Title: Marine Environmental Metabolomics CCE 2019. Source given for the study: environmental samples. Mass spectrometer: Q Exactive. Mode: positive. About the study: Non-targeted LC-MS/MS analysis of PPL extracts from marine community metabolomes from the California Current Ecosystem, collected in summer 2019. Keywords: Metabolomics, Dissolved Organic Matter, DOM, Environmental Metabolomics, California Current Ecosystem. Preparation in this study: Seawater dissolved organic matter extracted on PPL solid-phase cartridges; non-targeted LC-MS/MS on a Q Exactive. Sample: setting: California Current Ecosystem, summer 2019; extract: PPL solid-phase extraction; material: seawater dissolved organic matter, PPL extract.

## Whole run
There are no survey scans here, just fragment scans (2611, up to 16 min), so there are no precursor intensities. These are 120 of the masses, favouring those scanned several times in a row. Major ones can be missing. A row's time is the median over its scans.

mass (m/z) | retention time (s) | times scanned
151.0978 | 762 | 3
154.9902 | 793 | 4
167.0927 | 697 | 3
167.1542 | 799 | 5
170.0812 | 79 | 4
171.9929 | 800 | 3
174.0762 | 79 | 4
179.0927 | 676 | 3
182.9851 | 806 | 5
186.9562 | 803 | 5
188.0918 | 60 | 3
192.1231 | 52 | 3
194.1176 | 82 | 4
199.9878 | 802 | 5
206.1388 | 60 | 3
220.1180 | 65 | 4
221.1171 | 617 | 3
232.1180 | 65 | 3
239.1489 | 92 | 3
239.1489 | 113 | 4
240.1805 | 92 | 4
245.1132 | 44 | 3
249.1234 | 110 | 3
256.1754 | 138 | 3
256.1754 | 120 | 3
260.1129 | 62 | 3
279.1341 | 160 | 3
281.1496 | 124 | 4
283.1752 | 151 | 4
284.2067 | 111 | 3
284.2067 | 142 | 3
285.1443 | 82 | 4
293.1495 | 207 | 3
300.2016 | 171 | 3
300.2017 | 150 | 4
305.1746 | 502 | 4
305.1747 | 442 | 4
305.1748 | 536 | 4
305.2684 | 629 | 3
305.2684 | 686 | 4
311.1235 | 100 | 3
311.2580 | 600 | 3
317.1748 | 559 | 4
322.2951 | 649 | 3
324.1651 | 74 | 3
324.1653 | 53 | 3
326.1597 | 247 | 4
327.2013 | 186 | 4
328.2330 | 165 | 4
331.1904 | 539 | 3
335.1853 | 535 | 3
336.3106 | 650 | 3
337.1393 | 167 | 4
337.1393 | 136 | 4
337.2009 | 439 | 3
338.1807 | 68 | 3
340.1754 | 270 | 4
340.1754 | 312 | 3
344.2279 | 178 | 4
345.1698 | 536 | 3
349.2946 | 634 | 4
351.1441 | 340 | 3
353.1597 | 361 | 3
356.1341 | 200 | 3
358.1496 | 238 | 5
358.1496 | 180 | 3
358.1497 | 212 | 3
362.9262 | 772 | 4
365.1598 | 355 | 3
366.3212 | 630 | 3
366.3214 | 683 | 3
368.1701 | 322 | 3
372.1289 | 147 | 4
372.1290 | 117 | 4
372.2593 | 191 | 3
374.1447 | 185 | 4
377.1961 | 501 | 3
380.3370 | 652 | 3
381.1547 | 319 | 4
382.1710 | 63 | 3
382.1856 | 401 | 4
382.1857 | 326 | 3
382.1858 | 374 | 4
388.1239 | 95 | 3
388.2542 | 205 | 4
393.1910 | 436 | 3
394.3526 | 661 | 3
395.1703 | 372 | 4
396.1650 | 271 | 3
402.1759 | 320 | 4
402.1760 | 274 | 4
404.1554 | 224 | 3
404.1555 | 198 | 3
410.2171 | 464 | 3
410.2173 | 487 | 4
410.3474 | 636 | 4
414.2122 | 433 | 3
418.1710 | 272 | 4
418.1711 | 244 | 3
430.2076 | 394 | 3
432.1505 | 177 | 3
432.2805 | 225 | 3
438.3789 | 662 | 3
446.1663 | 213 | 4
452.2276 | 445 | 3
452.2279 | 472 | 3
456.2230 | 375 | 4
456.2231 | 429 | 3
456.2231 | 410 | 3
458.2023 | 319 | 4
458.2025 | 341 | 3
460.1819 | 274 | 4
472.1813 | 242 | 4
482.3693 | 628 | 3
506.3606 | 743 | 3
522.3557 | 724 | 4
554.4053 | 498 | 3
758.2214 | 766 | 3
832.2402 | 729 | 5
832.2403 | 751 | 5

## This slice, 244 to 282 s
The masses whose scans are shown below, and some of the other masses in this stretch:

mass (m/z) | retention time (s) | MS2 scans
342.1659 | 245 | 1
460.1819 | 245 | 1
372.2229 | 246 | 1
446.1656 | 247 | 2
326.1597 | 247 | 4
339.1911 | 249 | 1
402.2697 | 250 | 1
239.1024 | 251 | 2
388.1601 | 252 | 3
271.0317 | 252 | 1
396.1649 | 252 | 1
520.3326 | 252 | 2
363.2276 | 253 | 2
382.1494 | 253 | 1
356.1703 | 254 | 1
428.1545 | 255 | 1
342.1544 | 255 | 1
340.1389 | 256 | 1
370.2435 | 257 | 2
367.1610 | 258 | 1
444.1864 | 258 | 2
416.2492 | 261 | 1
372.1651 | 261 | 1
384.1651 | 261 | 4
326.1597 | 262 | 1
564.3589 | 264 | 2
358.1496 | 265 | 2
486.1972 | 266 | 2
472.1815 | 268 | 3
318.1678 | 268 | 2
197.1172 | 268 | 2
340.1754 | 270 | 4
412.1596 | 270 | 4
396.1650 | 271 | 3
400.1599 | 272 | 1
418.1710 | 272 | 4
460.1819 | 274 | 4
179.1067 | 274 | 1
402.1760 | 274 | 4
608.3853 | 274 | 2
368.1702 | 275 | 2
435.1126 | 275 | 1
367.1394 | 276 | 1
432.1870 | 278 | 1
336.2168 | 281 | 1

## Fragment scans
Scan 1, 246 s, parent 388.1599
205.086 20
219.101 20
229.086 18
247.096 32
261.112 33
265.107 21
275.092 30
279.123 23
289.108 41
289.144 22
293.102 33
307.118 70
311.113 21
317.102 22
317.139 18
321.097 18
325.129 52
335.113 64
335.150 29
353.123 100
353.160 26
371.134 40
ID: Likely formula C17H22O9 ([M+NH4]+, ion C17H26NO9+). Likely class: Prenol lipids.
Peak assignments:
- 205.086 C12H13O3+ (C5H13NO6 lost)
- 219.101 C13H15O3+ (C4H11NO6 lost)
- 229.086 C14H13O3+
- 261.112 C15H17O4+
- 265.107 C14H17O5+ (C3H9NO4 lost)
- 275.092 C15H15O5+
- 279.123 C15H19O5+ (C2H7NO4 lost)
- 289.108 C16H17O5+
- 293.102 C15H17O6+
- 307.118 C16H19O6+
- 311.113 C15H19O7+ (C2H7NO2 lost)
- 321.097 C16H17O7+
- 325.129 C16H21O7+ (CH5NO2 lost)
- 371.134 C17H23O9+ (NH3 lost)

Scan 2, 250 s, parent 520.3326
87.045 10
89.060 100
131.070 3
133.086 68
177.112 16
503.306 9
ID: Putatively undecaethylene glycol (C22H46O12, [M+NH4]+): OCCOCCOCCOCCOCCOCCOCCOCCOCCOCCOCCO. Class: Organic oxygen compounds / Organooxygen compounds.
Peak assignments:
- 87.045 C4H7O2+
- 89.060 C4H9O2+ (piece *CCOCCO)
- 131.070 C6H11O3+
- 133.086 C6H13O3+ (piece *CCOCCOCCO)
- 177.112 C8H17O4+ (piece *CCOCCOCCOCCO)

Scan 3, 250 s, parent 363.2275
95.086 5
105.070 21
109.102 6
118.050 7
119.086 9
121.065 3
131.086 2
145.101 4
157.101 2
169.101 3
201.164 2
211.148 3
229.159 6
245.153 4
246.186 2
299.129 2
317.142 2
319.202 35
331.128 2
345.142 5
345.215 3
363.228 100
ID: Composition C20H31N2O4+; not identified further.
Peak assignments:
- 95.086 C7H11+
- 105.070 C8H9+
- 109.102 C8H13+
- 118.050 C4H8NO3+
- 119.086 C9H11+
- 121.065 C8H9O+
- 131.086 C10H11+
- 145.101 C11H13+
- 157.101 C12H13+
- 169.101 C13H13+ (C7H18N2O4 lost)
- 201.164 C15H21+ (C5H10N2O4 lost)
- 211.148 C16H19+ (C4H12N2O4 lost)
- 229.159 C16H21O+ (C4H10N2O3 lost)
- 246.186 C16H24NO+ (C4H7NO3 lost)
- 363.228 precursor

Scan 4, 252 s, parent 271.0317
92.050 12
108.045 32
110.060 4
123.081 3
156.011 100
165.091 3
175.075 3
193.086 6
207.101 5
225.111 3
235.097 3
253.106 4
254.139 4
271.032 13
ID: Best structure, with high confidence: sulfamethizole, Cc1nnc(NS(=O)(=O)c2ccc(N)cc2)s1 (C9H10N4O2S2, [M+H]+). Likely class: Benzene and substituted derivatives.
Peak assignments:
- 92.050 C6H6N+ (piece *c1ccc(N)cc1)
- 108.045 C6H6NO+ (C3H5N3OS2 lost)
- 110.060 C6H8NO+ (C3H3N3OS2 lost)
- 156.011 C6H6NO2S+ (piece *S(=O)(=O)c1ccc(N)cc1)
- 271.032 precursor
Ranked candidates for C9H10N4O2S2 [M+H]+:
- sulfamethizole, Cc1nnc(NS(=O)(=O)c2ccc(N)cc2)s1, p=96%
- none of these, p=4%

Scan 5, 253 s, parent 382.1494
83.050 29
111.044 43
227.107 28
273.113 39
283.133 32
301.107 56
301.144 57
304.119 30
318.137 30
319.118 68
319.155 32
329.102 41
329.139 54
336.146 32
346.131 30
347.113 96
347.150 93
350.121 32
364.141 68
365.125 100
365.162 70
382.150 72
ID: Composition C18H24NO8+; not identified further.
Peak assignments:
- 83.050 C5H7O+
- 111.044 C6H7O2+
- 227.107 C15H15O2+ (C3H9NO6 lost)
- 273.113 C16H17O4+ (C2H7NO4 lost)
- 304.119 C16H18NO5+ (C2H6O3 lost)
- 319.118 C17H19O6+ (CH5NO2 lost)
- 336.146 C17H22NO6+ (CH2O2 lost)
- 347.113 C18H19O7+ (H2O + NH3 lost)
- 365.125 C18H21O8+ (NH3 lost)
- 382.150 precursor

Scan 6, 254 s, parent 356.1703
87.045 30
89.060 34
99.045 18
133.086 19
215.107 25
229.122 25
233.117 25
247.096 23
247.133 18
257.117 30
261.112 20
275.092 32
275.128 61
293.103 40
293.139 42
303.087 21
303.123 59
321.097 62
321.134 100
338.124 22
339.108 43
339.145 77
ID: Likely formula C17H22O7 ([M+NH4]+, ion C17H26NO7+).
Peak assignments:
- 87.045 C4H7O2+
- 89.060 C4H9O2+
- 99.045 C5H7O2+
- 133.086 C6H13O3+
- 215.107 C14H15O2+
- 229.122 C15H17O2+
- 233.117 C14H17O3+ (C3H9NO4 lost)
- 247.133 C15H19O3+ (C2H7NO4 lost)
- 257.117 C16H17O3+
- 275.092 C15H15O5+
- 275.128 C16H19O4+
- 293.103 C15H17O6+
- 293.139 C16H21O5+ (CH5NO2 lost)
- 303.123 C17H19O5+ (2 H2O + NH3 lost)
- 321.134 C17H21O6+ (H2O + NH3 lost)
- 339.145 C17H23O7+ (NH3 lost)

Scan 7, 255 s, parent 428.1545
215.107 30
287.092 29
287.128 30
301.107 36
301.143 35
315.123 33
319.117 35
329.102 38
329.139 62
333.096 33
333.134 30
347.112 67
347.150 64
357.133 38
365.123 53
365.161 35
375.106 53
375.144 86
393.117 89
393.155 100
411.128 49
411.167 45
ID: Likely formula C19H22O10 ([M+NH4]+, ion C19H26NO10+).

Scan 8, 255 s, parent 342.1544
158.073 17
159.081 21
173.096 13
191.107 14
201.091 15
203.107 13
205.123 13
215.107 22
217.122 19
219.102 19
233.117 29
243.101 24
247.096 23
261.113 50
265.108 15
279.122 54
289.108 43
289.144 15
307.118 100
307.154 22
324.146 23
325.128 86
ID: Composition C16H24NO7+; not identified further.
Peak assignments:
- 158.073 C11H10O+•
- 159.081 C11H11O+ (C5H13NO6 lost)
- 173.096 C12H13O+ (C4H11NO6 lost)
- 191.107 C12H15O2+ (C4H9NO5 lost)
- 201.091 C13H13O2+
- 203.107 C13H15O2+ (C3H9NO5 lost)
- 205.123 C13H17O2+ (C3H7NO5 lost)
- 215.107 C14H15O2+
- 217.122 C14H17O2+ (C2H7NO5 lost)
- 219.102 C13H15O3+ (C3H9NO4 lost)
- 233.117 C14H17O3+ (C2H7NO4 lost)
- 261.113 C15H17O4+
- 265.108 C14H17O5+ (C2H7NO2 lost)
- 289.108 C16H17O5+ (2 H2O + NH3 lost)
- 307.118 C16H19O6+ (H2O + NH3 lost)
- 324.146 C16H22NO6+ (H2O lost)

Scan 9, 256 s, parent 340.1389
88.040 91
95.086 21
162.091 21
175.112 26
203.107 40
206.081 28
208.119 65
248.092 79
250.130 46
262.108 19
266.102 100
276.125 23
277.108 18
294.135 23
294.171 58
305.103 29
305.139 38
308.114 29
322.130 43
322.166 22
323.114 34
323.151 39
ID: Composition C16H22NO7+; not identified further.
Peak assignments:
- 88.040 C3H6NO2+
- 95.086 C7H11+
- 162.091 C10H12NO+ (C6H10O6 lost)
- 175.112 C12H15O+ (C4H7NO6 lost)
- 203.107 C13H15O2+ (C3H7NO5 lost)
- 206.081 C11H12NO3+ (C5H10O4 lost)
- 208.119 C8H18NO5+ (C8H4O2 lost)
- 248.092 C13H14NO4+ (C3H8O3 lost)
- 262.108 C14H16NO4+ (C2H6O3 lost)
- 266.102 C13H16NO5+ (C3H6O2 lost)
- 277.108 C15H17O5+ (CH5NO2 lost)
- 294.135 C15H20NO5+ (CH2O2 lost)
- 305.103 C16H17O6+ (H2O + NH3 lost)
- 308.114 C15H18NO6+ (CH4O lost)
- 322.130 C16H20NO6+ (H2O lost)
- 323.114 C16H19O7+ (NH3 lost)

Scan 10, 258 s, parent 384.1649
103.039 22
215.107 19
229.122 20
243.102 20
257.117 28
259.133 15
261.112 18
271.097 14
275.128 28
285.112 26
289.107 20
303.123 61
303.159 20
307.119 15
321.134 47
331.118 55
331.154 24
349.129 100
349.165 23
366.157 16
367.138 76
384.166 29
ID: Likely formula C18H22O8 ([M+NH4]+, ion C18H26NO8+).
Peak assignments:
- 103.039 C4H7O3+
- 215.107 C14H15O2+ (C4H11NO6 lost)
- 229.122 C15H17O2+ (C3H9NO6 lost)
- 243.102 C15H15O3+
- 257.117 C16H17O3+
- 259.133 C16H19O3+ (C2H7NO5 lost)
- 261.112 C15H17O4+ (C3H9NO4 lost)
- 271.097 C16H15O4+
- 275.128 C16H19O4+ (C2H7NO4 lost)
- 285.112 C17H17O4+
- 289.107 C16H17O5+
- 303.123 C17H19O5+
- 307.119 C16H19O6+ (C2H7NO2 lost)
- 321.134 C17H21O6+ (CH5NO2 lost)
- 349.129 C18H21O7+ (H2O + NH3 lost)
- 384.166 precursor

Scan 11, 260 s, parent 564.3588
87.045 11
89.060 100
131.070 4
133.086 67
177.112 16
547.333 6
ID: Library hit: dodecaethylene glycol; C24H50O13; [M+NH4]+; OCCOCCOCCOCCOCCOCCOCCOCCOCCOCCOCCOCCO. (Organic oxygen compounds / Organooxygen compounds).
Peak assignments:
- 87.045 C4H7O2+
- 89.060 C4H9O2+ (piece *CCOCCO)
- 131.070 C6H11O3+
- 133.086 C6H13O3+ (piece *CCOCCOCCO)
- 177.112 C8H17O4+ (piece *CCOCCOCCOCCO)
- 547.333 C24H51O13+ (NH3 lost)

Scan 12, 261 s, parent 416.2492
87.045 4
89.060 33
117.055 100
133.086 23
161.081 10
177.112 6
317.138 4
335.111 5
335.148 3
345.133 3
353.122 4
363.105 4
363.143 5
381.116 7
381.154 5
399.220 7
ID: [M+NH4]+ of C17H34O10; a weak lead is COC(=O)COCCOCCOCCOCCOCCOCCOCCO or something close to it. Likely class: Carboxylic acids and derivatives.
Peak assignments:
- 89.060 C4H9O2+
- 117.055 C5H9O3+
- 133.086 C6H13O3+
- 161.081 C7H13O4+
- 177.112 C8H17O4+
Ranked candidates for C17H34O10 [M+NH4]+:
- COC(=O)COCCOCCOCCOCCOCCOCCOCCO, p=38%
- none of these, p=62%

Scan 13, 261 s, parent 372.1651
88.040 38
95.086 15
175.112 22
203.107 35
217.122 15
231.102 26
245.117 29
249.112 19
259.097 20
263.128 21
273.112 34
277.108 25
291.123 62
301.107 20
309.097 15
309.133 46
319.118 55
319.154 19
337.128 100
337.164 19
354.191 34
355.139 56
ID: Composition C17H26NO8+; not identified further.
Peak assignments:
- 95.086 C7H11+
- 175.112 C12H15O+ (C5H11NO7 lost)
- 203.107 C13H15O2+ (C4H11NO6 lost)
- 231.102 C14H15O3+
- 245.117 C15H17O3+
- 249.112 C14H17O4+ (C3H9NO4 lost)
- 259.097 C15H15O4+
- 263.128 C15H19O4+ (C2H7NO4 lost)
- 273.112 C16H17O4+
- 277.108 C15H17O5+
- 291.123 C16H19O5+
- 301.107 C17H17O5+
- 309.133 C16H21O6+ (CH5NO2 lost)
- 319.118 C17H19O6+ (2 H2O + NH3 lost)
- 337.128 C17H21O7+ (H2O + NH3 lost)

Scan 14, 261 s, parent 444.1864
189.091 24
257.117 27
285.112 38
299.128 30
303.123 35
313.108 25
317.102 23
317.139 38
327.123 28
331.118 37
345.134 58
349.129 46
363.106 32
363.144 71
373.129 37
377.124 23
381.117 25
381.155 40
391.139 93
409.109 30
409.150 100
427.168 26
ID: Likely formula C20H26O10 ([M+NH4]+, ion C20H30NO10+).
Peak assignments:
- 189.091 C12H13O2+
- 285.112 C17H17O4+
- 299.128 C18H19O4+
- 303.123 C17H19O5+
- 313.108 C18H17O5+
- 317.139 C18H21O5+
- 331.118 C18H19O6+
- 345.134 C19H21O6+
- 349.129 C18H21O7+
- 363.144 C19H23O7+
- 373.129 C20H21O7+
- 377.124 C19H21O8+
- 381.155 C19H25O8+ (CH5NO2 lost)
- 391.139 C20H23O8+ (2 H2O + NH3 lost)
- 409.150 C20H25O9+ (H2O + NH3 lost)

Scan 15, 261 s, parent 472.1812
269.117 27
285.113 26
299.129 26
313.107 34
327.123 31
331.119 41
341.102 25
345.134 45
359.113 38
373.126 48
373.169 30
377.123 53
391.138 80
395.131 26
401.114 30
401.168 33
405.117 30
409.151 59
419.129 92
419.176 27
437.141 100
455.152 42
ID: Likely formula C21H26O11 ([M+NH4]+, ion C21H30NO11+).

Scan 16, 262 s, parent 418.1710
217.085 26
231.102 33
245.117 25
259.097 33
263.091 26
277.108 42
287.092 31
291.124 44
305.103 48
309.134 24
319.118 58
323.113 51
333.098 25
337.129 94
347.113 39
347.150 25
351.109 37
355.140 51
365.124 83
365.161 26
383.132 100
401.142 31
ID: Likely formula C18H24O10 ([M+NH4]+, ion C18H28NO10+).
Peak assignments:
- 245.117 C15H17O3+
- 259.097 C15H15O4+
- 277.108 C15H17O5+
- 287.092 C16H15O5+
- 291.124 C16H19O5+
- 305.103 C16H17O6+
- 309.134 C16H21O6+ (C2H7NO4 lost)
- 319.118 C17H19O6+
- 323.113 C16H19O7+
- 333.098 C17H17O7+
- 337.129 C17H21O7+
- 351.109 C17H19O8+
- 355.140 C17H23O8+ (CH5NO2 lost)
- 365.124 C18H21O8+ (2 H2O + NH3 lost)

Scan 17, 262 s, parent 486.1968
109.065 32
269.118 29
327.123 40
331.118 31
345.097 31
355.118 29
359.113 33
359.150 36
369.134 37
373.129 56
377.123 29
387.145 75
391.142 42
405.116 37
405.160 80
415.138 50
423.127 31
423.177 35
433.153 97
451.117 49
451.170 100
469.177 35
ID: Likely formula C22H28O11 ([M+NH4]+, ion C22H32NO11+).

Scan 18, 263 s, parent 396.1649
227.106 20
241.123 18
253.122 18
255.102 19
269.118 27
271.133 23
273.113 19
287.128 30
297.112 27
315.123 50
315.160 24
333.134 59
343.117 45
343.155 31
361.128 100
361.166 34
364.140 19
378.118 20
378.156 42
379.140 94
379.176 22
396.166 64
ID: Composition C19H26NO8+; not identified further.
Peak assignments:
- 241.123 C16H17O2+ (C3H9NO6 lost)
- 255.102 C16H15O3+
- 269.118 C17H17O3+
- 271.133 C17H19O3+ (C2H7NO5 lost)
- 273.113 C16H17O4+ (C3H9NO4 lost)
- 287.128 C17H19O4+ (C2H7NO4 lost)
- 297.112 C18H17O4+
- 315.123 C18H19O5+
- 333.134 C18H21O6+ (CH5NO2 lost)
- 361.128 C19H21O7+ (H2O + NH3 lost)
- 364.140 C18H22NO7+ (CH4O lost)
- 378.156 C19H24NO7+ (H2O lost)
- 379.140 C19H23O8+ (NH3 lost)
- 396.166 precursor

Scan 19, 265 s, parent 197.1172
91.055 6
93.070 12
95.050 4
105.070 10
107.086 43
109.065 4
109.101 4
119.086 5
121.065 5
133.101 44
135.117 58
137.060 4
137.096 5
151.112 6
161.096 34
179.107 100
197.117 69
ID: Neutral formula C11H16O3 ([M+H]+); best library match Loliolide, SMILES CC1(C)CC(O)CC2(C)OC(=O)C=C12. (Organoheterocyclic compounds > Benzofurans).
Peak assignments:
- 91.055 C7H7+ (C4H10O3 lost)
- 93.070 C7H9+ (C4H8O3 lost)
- 95.050 C6H7O+ (C5H10O2 lost)
- 105.070 C8H9+ (C3H8O3 lost)
- 107.086 C8H11+ (C3H6O3 lost)
- 109.065 C7H9O+ (C4H8O2 lost)
- 109.101 C8H13+ (C3H4O3 lost)
- 119.086 C9H11+ (C2H6O3 lost)
- 121.065 C8H9O+ (C3H8O2 lost)
- 133.101 C10H13+ (CH2O2 + H2O lost)
- 135.117 C10H15+ (CH2O3 lost)
- 137.060 C8H9O2+ (C3H8O lost)
- 137.096 C9H13O+ (C2H4O2 lost)
- 151.112 C10H15O+ (CH2O2 lost)
- 161.096 C11H13O+ (2 H2O lost)
- 179.107 C11H15O2+ (H2O lost)
- 197.117 precursor

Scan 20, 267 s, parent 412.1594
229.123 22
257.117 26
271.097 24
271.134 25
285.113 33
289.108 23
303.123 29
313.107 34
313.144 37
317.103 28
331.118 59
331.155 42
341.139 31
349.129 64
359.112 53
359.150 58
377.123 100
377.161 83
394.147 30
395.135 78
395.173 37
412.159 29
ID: Likely formula C19H22O9 ([M+NH4]+, ion C19H26NO9+).
Peak assignments:
- 229.123 C15H17O2+ (C4H9NO7 lost)
- 257.117 C16H17O3+ (C3H9NO6 lost)
- 271.097 C16H15O4+
- 271.134 C17H19O3+ (C2H7NO6 lost)
- 285.113 C17H17O4+
- 289.108 C16H17O5+ (C3H9NO4 lost)
- 303.123 C17H19O5+ (C2H7NO4 lost)
- 313.107 C18H17O5+
- 317.103 C17H17O6+
- 349.129 C18H21O7+ (CH5NO2 lost)
- 395.135 C19H23O9+ (NH3 lost)
- 412.159 precursor

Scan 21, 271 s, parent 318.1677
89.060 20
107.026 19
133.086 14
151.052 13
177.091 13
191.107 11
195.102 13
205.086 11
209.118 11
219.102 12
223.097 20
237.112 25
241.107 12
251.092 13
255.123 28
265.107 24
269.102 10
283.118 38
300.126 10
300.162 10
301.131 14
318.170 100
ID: Reads as calcium adduct ion (CaC10H29N3O4Na+).

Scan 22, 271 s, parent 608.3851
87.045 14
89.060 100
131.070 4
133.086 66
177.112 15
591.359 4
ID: C26H54O14, [M+NH4]+: HO-PEG13-OH or an isomer (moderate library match). OCCOCCOCCOCCOCCOCCOCCOCCOCCOCCOCCOCCOCCO.
Peak assignments:
- 87.045 C4H7O2+
- 89.060 C4H9O2+
- 133.086 C6H13O3+
- 177.112 C8H17O4+

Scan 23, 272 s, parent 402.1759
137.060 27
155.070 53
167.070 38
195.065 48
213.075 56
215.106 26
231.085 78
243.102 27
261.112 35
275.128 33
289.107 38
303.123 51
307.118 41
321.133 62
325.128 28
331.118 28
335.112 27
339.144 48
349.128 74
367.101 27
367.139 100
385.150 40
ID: Composition C18H28NO9+; not identified further.
Peak assignments:
- 137.060 C8H9O2+
- 155.070 C8H11O3+
- 167.070 C9H11O3+
- 195.065 C10H11O4+
- 215.106 C14H15O2+
- 243.102 C15H15O3+
- 261.112 C15H17O4+
- 275.128 C16H19O4+
- 289.107 C16H17O5+
- 303.123 C17H19O5+
- 307.118 C16H19O6+
- 339.144 C17H23O7+ (CH5NO2 lost)
- 385.150 C18H25O9+ (NH3 lost)

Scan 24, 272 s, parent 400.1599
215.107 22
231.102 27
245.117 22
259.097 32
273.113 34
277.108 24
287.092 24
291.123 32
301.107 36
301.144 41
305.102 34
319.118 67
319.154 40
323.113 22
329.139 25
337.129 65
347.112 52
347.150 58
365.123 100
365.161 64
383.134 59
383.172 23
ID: Likely formula C18H22O9 ([M+NH4]+, ion C18H26NO9+).
Peak assignments:
- 215.107 C14H15O2+ (C4H11NO7 lost)
- 231.102 C14H15O3+ (C4H11NO6 lost)
- 245.117 C15H17O3+ (C3H9NO6 lost)
- 259.097 C15H15O4+
- 273.113 C16H17O4+
- 277.108 C15H17O5+ (C3H9NO4 lost)
- 287.092 C16H15O5+
- 291.123 C16H19O5+ (C2H7NO4 lost)
- 301.107 C17H17O5+
- 305.102 C16H17O6+
- 319.118 C17H19O6+
- 323.113 C16H19O7+ (C2H7NO2 lost)
- 337.129 C17H21O7+ (CH5NO2 lost)
- 383.134 C18H23O9+ (NH3 lost)

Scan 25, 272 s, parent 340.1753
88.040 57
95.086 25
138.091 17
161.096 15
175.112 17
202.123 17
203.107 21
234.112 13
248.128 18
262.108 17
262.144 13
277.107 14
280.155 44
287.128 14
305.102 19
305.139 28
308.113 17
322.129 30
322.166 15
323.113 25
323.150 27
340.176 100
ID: Composition C17H26NO6+; not identified further.
Peak assignments:
- 88.040 C3H6NO2+
- 95.086 C7H11+
- 138.091 C8H12NO+
- 161.096 C11H13O+ (C6H13NO5 lost)
- 175.112 C12H15O+ (C5H11NO5 lost)
- 202.123 C13H16NO+ (C4H10O5 lost)
- 203.107 C13H15O2+ (C4H11NO4 lost)
- 262.108 C14H16NO4+
- 262.144 C15H20NO3+ (C2H6O3 lost)
- 277.107 C15H17O5+
- 280.155 C15H22NO4+ (C2H4O2 lost)
- 287.128 C17H19O4+ (2 H2O + NH3 lost)
- 305.139 C17H21O5+ (H2O + NH3 lost)
- 322.166 C17H24NO5+ (H2O lost)
- 323.150 C17H23O6+ (NH3 lost)
- 340.176 precursor

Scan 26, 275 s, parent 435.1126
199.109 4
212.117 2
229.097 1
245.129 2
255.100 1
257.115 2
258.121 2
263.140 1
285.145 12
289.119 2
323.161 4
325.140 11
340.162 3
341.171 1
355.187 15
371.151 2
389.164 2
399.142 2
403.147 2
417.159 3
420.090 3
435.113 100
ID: No confident formula. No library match.

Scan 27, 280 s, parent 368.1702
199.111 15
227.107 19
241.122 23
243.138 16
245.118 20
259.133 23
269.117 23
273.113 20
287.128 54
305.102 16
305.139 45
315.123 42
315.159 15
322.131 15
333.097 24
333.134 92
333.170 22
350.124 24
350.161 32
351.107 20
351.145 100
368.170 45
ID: Composition C18H26NO7+; not identified further.
Peak assignments:
- 227.107 C15H15O2+
- 241.122 C16H17O2+
- 245.118 C15H17O3+ (C3H9NO4 lost)
- 259.133 C16H19O3+ (C2H7NO4 lost)
- 269.117 C17H17O3+
- 273.113 C16H17O4+
- 287.128 C17H19O4+
- 305.102 C16H17O6+
- 305.139 C17H21O5+ (CH5NO2 lost)
- 315.123 C18H19O5+ (2 H2O + NH3 lost)
- 333.134 C18H21O6+ (H2O + NH3 lost)
- 350.161 C18H24NO6+ (H2O lost)
- 351.145 C18H23O7+ (NH3 lost)
- 368.170 precursor

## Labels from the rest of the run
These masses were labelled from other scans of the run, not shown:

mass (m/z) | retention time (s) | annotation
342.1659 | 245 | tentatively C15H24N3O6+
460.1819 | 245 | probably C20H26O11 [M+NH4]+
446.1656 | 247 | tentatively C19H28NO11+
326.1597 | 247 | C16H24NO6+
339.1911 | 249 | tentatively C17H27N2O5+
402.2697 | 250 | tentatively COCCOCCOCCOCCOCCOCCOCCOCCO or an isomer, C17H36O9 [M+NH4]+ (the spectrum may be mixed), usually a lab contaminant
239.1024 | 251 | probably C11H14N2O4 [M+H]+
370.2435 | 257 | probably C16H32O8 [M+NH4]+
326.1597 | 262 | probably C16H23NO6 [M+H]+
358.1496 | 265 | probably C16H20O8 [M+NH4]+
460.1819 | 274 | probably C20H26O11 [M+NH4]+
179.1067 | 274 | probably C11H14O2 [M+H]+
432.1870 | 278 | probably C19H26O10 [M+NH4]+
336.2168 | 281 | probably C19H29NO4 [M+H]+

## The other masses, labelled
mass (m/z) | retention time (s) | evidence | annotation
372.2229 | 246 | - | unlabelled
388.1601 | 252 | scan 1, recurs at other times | probably C17H22O9 [M+NH4]+ (perhaps background, or a peak's tail)
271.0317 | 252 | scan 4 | sulfamethizole, C9H10N4O2S2 [M+H]+, often an added standard
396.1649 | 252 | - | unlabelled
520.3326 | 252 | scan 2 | putatively undecaethylene glycol, C22H46O12 [M+NH4]+, usually a lab contaminant
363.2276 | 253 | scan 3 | C20H31N2O4+
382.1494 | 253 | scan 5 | C18H24NO8+
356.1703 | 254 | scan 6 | probably C17H22O7 [M+NH4]+
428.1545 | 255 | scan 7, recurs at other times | probably C19H22O10 [M+NH4]+ (perhaps background, or a peak's tail)
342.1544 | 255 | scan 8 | C16H24NO7+
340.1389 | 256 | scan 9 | C16H22NO7+
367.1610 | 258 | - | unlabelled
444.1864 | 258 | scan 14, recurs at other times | probably C20H26O10 [M+NH4]+ (perhaps background, or a peak's tail)
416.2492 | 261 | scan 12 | tentatively COC(=O)COCCOCCOCCOCCOCCOCCOCCO or an isomer, C17H34O10 [M+NH4]+, usually a lab contaminant
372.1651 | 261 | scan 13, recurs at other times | C17H26NO8+ (perhaps background, or a peak's tail)
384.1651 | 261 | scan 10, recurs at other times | probably C18H22O8 [M+NH4]+ (perhaps background, or a peak's tail)
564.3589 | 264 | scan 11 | putatively dodecaethylene glycol, C24H50O13 [M+NH4]+, usually a lab contaminant
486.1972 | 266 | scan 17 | probably C22H28O11 [M+NH4]+
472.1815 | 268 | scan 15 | probably C21H26O11 [M+NH4]+
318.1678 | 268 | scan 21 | probably a calcium adduct ion, in a PEG-type series, so probably a contaminant
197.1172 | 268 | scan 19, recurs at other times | putatively Loliolide, C11H16O3 [M+H]+ (perhaps background, or a peak's tail)
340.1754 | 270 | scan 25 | C17H26NO6+
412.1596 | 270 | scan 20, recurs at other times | probably C19H22O9 [M+NH4]+ (perhaps background, or a peak's tail)
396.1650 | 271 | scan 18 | C19H26NO8+
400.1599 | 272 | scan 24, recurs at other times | probably C18H22O9 [M+NH4]+ (perhaps background, or a peak's tail)
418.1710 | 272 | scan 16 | probably C18H24O10 [M+NH4]+
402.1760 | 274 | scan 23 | C18H28NO9+
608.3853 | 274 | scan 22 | tentatively HO-PEG13-OH or an isomer, C26H54O14 [M+NH4]+, usually a lab contaminant
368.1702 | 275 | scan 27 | C18H26NO7+
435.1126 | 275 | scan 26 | unlabelled
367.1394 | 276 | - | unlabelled